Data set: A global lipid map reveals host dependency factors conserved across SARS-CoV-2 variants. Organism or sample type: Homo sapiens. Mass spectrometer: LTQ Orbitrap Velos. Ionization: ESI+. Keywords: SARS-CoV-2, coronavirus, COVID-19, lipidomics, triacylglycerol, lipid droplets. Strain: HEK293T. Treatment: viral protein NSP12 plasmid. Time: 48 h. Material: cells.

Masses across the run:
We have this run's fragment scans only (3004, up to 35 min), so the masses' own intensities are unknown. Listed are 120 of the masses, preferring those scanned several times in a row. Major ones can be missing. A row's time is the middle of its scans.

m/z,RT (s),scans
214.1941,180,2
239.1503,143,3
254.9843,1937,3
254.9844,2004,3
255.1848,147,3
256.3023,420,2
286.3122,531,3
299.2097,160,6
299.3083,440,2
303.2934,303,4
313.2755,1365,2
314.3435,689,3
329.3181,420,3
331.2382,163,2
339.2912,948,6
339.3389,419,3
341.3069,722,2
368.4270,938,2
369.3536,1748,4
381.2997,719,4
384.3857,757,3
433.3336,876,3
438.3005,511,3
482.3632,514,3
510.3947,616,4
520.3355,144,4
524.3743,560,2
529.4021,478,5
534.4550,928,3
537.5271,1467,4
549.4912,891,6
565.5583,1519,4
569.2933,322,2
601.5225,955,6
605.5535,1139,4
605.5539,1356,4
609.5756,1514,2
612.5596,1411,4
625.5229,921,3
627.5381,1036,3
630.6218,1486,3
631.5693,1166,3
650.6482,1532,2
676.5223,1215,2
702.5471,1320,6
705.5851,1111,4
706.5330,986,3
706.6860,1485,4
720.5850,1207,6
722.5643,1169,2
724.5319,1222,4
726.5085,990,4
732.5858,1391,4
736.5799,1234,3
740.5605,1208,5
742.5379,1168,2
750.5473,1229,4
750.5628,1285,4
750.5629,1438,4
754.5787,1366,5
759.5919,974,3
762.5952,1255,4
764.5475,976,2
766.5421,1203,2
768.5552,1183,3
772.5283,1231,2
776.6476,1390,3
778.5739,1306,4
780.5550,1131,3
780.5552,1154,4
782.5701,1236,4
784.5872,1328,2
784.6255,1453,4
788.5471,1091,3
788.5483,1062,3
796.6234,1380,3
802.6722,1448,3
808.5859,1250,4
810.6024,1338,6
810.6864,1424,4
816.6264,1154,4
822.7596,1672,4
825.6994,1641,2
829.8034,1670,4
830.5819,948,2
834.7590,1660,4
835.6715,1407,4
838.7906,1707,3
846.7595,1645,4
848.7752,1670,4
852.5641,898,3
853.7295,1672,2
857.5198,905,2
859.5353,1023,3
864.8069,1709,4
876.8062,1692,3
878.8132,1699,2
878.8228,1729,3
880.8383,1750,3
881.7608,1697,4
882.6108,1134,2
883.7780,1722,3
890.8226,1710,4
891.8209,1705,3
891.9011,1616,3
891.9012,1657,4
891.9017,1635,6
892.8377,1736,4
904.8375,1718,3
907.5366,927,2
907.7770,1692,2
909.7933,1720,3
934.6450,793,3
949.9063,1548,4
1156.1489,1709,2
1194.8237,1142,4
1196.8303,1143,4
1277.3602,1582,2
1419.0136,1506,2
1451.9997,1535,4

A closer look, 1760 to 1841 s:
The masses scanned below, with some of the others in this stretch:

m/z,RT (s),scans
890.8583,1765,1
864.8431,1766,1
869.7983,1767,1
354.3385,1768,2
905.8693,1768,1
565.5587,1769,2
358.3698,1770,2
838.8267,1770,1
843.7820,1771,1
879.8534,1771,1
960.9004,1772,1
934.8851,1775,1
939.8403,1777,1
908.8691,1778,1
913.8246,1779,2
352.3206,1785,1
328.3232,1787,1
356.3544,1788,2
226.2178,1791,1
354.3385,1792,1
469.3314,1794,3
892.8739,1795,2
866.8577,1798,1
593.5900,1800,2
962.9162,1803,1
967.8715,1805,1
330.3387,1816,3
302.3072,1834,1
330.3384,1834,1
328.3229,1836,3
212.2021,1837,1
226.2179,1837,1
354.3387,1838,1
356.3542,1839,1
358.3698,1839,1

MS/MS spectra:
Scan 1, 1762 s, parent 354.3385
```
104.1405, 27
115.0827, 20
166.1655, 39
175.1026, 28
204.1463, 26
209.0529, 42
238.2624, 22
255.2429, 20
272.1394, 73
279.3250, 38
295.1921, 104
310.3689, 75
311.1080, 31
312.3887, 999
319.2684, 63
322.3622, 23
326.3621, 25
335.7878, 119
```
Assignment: Tentative composition C22H44NO2+. Some main peaks are unassigned, so the spectrum may be mixed.

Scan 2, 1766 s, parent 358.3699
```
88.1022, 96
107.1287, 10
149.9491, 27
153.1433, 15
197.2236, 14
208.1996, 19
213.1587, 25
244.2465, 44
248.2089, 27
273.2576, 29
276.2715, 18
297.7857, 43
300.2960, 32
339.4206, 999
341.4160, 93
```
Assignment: Tentative composition C22H48NO2+.

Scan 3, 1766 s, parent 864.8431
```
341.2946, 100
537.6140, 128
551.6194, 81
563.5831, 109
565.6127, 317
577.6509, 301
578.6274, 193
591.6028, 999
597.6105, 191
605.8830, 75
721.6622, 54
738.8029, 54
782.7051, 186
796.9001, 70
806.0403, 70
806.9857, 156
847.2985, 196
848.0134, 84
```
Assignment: Tentative composition C55H110NO5+. A better scan would help confirm this.

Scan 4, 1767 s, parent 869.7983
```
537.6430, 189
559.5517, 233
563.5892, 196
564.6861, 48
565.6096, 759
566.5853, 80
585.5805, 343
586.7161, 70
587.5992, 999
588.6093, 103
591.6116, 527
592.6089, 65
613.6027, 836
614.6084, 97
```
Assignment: Tentative composition C55H106NaO5+. Another ion of the same compound would help confirm this.

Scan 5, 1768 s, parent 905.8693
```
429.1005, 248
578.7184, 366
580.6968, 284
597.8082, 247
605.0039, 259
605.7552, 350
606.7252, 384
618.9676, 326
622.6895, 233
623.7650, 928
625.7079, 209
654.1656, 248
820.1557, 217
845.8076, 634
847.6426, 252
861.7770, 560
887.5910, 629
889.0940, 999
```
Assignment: Tentative composition C57H113N2O5+. Another ion of the same compound would help confirm this.

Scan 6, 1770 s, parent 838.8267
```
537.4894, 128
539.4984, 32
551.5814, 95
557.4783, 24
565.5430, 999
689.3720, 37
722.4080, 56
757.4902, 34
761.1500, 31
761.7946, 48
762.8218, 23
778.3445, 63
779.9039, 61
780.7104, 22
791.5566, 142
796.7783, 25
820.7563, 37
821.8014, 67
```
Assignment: Tentative composition C53H108NO5+.

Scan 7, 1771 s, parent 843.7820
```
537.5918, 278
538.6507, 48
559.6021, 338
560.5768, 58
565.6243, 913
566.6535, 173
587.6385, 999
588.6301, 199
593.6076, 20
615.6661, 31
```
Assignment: Tentative composition C53H104NaO5+. Another ion of the same compound would help confirm this.

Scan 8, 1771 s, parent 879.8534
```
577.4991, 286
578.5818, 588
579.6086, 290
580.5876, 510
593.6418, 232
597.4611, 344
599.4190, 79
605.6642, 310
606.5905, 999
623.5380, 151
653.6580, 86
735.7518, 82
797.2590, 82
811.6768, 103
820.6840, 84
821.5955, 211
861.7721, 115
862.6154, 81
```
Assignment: Tentative composition C55H111N2O5+. Another ion of the same compound would help confirm this.

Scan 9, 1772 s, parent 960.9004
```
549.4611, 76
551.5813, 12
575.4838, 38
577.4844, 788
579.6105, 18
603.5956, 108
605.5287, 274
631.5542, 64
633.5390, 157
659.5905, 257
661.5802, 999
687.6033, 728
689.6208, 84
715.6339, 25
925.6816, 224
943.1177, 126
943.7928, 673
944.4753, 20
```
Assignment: The ion is C61H118NO6+.

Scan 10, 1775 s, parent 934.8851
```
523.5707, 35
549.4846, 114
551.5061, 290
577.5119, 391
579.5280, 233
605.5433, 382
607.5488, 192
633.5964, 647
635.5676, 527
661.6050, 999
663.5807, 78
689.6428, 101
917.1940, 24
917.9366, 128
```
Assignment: The ion is C59H116NO6+. (p = 0.99).
Assigned peaks:
- m/z 661.6050 C42H79NO4+•
- m/z 605.5433 C38H71NO4+•
- m/z 577.5119 C36H67NO4+•
- m/z 551.5061 C35H67O4+

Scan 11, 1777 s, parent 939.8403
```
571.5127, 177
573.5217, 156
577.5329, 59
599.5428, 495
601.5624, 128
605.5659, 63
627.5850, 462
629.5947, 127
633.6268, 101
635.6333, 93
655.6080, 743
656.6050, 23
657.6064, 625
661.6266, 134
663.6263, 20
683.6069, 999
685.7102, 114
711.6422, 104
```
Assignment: Tentative composition C59H112NaO6+. A better scan would help confirm this.

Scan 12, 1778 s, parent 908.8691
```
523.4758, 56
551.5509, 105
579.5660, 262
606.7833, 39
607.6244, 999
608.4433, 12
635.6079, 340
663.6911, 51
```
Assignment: The ion is C57H114NO6+.

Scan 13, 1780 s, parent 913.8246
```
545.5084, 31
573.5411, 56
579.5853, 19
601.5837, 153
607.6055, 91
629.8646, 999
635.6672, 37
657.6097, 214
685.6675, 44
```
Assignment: The ion is C57H110NaO6+. A better scan would help confirm this.

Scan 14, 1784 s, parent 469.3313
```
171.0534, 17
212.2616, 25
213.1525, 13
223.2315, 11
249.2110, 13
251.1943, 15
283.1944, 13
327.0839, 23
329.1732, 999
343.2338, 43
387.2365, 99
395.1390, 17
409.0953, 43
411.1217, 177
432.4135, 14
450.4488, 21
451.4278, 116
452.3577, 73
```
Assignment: Tentative composition C28H46NaO4+. A better scan would help confirm this.

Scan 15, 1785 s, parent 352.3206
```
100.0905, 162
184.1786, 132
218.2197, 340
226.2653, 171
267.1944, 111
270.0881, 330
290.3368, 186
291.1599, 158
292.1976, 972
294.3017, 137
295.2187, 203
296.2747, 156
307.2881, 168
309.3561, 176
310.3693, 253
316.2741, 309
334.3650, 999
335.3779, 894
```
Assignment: Tentative composition C20H43NNaO2+. Another ion of the same compound would help confirm this. Some main peaks are unassigned, so the spectrum may be mixed.

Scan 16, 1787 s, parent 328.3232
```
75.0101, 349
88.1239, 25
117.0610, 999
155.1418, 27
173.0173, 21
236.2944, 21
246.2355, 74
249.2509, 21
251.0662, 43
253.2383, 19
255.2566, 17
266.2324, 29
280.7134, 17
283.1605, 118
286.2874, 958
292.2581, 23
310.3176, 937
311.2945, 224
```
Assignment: Tentative composition C20H42NO2+. Some main peaks are unassigned, so the spectrum may be mixed.

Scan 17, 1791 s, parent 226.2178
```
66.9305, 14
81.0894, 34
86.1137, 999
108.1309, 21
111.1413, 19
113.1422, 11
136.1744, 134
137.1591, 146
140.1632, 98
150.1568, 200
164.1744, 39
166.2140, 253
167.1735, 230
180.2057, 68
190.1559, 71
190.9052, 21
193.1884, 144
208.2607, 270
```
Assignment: Tentative composition C14H28NO+. A better scan would help confirm this. Some main peaks are unassigned, so the spectrum may be mixed.

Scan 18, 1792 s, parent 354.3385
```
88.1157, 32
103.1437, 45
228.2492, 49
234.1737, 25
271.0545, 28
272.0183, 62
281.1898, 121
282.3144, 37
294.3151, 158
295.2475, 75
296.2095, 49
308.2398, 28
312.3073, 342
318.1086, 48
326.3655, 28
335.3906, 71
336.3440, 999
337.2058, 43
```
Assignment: Tentative composition C22H44NO2+. Some main peaks are unassigned, so the spectrum may be mixed.

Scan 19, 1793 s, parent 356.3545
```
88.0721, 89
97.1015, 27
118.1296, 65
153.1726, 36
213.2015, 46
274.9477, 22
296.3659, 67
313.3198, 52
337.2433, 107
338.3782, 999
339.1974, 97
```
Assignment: Tentative composition C22H46NO2+. Some main peaks are unassigned, so the spectrum may be mixed.

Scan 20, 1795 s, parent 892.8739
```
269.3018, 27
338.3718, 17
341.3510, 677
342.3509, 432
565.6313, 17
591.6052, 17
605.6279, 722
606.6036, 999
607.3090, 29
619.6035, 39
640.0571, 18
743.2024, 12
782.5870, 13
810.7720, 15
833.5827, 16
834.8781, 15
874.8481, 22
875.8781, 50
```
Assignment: Tentative composition C57H114NO5+. A better scan would help confirm this.

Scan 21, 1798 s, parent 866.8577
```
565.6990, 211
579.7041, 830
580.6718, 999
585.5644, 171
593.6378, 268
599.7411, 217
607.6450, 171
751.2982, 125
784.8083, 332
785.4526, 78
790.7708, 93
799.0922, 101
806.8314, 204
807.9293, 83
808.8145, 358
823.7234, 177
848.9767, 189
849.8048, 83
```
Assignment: Tentative composition C55H112NO5+. A better scan would help confirm this.

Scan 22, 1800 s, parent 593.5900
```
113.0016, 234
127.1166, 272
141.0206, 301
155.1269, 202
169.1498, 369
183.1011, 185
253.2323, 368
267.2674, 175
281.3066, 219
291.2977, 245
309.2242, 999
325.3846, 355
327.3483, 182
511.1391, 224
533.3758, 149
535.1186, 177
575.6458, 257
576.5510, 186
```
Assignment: Tentative composition C39H77O3+. A better scan would help confirm this. Some main peaks are unassigned, so the spectrum may be mixed.

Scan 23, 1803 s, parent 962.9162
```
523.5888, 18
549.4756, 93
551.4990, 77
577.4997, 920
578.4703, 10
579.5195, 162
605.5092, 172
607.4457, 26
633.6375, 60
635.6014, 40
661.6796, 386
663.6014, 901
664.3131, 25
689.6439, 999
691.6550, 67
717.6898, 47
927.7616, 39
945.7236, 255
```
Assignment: The ion is C61H120NO6+. Some main peaks are unassigned, so the spectrum may be mixed.

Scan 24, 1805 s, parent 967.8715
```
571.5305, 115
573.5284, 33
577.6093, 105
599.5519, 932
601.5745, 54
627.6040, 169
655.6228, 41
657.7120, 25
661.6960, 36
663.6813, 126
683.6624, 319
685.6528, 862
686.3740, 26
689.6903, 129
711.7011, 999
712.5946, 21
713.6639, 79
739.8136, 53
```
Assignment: The ion is C61H116NaO6+. Another ion of the same compound would help confirm this.

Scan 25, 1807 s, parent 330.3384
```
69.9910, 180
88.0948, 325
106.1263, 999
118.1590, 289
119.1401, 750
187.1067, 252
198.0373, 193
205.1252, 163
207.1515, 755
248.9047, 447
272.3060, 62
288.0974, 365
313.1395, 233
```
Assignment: Tentative composition C20H44NO2+. Some main peaks are unassigned, so the spectrum may be mixed.

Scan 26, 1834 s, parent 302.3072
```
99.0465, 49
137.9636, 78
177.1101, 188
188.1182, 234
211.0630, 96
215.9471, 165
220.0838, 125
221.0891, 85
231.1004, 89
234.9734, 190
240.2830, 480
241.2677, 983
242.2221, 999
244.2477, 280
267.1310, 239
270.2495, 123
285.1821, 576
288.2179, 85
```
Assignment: The ion is C18H40NO2+. Some main peaks are unassigned, so the spectrum may be mixed.

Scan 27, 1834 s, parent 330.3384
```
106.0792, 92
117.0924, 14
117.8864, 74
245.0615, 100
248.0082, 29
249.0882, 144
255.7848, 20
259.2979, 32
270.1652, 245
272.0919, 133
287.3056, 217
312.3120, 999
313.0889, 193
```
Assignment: Tentative composition C20H44NO2+. Some main peaks are unassigned, so the spectrum may be mixed.

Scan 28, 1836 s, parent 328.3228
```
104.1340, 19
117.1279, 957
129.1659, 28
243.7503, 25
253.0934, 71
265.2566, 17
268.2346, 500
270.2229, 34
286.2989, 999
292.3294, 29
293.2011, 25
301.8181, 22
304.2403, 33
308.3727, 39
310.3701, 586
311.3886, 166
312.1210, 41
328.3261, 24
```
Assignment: The ion is C20H42NO2+. Some main peaks are unassigned, so the spectrum may be mixed.

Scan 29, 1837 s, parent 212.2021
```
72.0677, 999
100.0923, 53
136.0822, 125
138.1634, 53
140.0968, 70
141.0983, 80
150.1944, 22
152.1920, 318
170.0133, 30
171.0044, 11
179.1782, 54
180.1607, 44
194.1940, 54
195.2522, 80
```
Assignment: Tentative composition C13H26NO+. A better scan would help confirm this. Some main peaks are unassigned, so the spectrum may be mixed.

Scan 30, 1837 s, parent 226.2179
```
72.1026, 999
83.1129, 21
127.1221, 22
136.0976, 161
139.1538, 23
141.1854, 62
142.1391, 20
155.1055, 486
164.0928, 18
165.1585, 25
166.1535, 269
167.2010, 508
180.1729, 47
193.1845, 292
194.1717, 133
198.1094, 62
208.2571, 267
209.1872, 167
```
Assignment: Tentative composition C14H28NO+. A better scan would help confirm this. Some main peaks are unassigned, so the spectrum may be mixed.

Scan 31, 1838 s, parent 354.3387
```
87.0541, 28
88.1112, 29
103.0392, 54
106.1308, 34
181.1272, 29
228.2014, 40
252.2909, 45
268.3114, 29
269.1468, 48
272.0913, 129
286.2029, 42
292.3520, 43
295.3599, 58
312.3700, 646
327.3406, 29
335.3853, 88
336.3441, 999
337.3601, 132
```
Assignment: The ion is C22H44NO2+. A better scan would help confirm this. Some main peaks are unassigned, so the spectrum may be mixed.

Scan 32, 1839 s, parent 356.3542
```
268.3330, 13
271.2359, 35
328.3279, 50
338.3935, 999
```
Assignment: The ion is C22H46NO2+. Some main peaks are unassigned, so the spectrum may be mixed.

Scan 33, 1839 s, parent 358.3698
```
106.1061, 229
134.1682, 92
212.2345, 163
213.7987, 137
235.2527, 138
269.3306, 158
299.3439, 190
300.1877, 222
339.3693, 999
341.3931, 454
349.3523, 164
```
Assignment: Tentative composition C22H48NO2+.

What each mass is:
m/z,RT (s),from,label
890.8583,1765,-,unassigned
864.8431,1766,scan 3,tentatively C55H110NO5+
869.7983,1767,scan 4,tentatively C55H106NaO5+
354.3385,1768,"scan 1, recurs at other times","tentatively C22H44NO2+ (the spectrum may be mixed) (perhaps background, or a peak's tail)"
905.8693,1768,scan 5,tentatively C57H113N2O5+
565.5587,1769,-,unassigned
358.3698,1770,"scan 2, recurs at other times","tentatively C22H48NO2+ (perhaps background, or a peak's tail)"
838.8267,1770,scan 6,tentatively C53H108NO5+
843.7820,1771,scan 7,tentatively C53H104NaO5+
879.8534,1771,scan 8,tentatively C55H111N2O5+
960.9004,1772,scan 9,probably C61H118NO6+
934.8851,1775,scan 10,C59H116NO6+
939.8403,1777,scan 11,tentatively C59H112NaO6+
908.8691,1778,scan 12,probably C57H114NO6+
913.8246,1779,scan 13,probably C57H110NaO6+
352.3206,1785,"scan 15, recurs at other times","tentatively C20H43NNaO2+ (the spectrum may be mixed) (perhaps background, or a peak's tail)"
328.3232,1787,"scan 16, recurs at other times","tentatively C20H42NO2+ (the spectrum may be mixed) (perhaps background, or a peak's tail)"
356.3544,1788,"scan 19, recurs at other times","tentatively C22H46NO2+ (the spectrum may be mixed) (perhaps background, or a peak's tail)"
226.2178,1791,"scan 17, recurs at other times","tentatively C14H28NO+ (the spectrum may be mixed) (perhaps background, or a peak's tail)"
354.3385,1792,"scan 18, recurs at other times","tentatively C22H44NO2+ (the spectrum may be mixed) (perhaps background, or a peak's tail)"
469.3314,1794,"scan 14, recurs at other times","tentatively C28H46NaO4+ (perhaps background, or a peak's tail)"
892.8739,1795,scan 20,tentatively C57H114NO5+
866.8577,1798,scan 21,tentatively C55H112NO5+
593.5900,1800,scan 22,tentatively C39H77O3+ (the spectrum may be mixed)
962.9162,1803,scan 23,probably C61H120NO6+ (the spectrum may be mixed)
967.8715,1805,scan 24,probably C61H116NaO6+
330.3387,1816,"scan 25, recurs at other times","tentatively C20H44NO2+ (the spectrum may be mixed) (perhaps background, or a peak's tail)"
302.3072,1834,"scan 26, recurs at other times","probably C18H40NO2+ (the spectrum may be mixed) (perhaps background, or a peak's tail)"
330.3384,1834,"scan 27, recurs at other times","tentatively C20H44NO2+ (the spectrum may be mixed) (perhaps background, or a peak's tail)"
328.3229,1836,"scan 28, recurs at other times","probably C20H42NO2+ (the spectrum may be mixed) (perhaps background, or a peak's tail)"
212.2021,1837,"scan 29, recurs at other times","tentatively C13H26NO+ (the spectrum may be mixed) (perhaps background, or a peak's tail)"
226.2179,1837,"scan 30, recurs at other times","tentatively C14H28NO+ (the spectrum may be mixed) (perhaps background, or a peak's tail)"
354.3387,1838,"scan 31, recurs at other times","probably C22H44NO2+ (the spectrum may be mixed) (perhaps background, or a peak's tail)"
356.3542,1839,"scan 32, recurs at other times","probably C22H46NO2+ (the spectrum may be mixed) (perhaps background, or a peak's tail)"
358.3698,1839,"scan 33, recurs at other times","tentatively C22H48NO2+ (perhaps background, or a peak's tail)"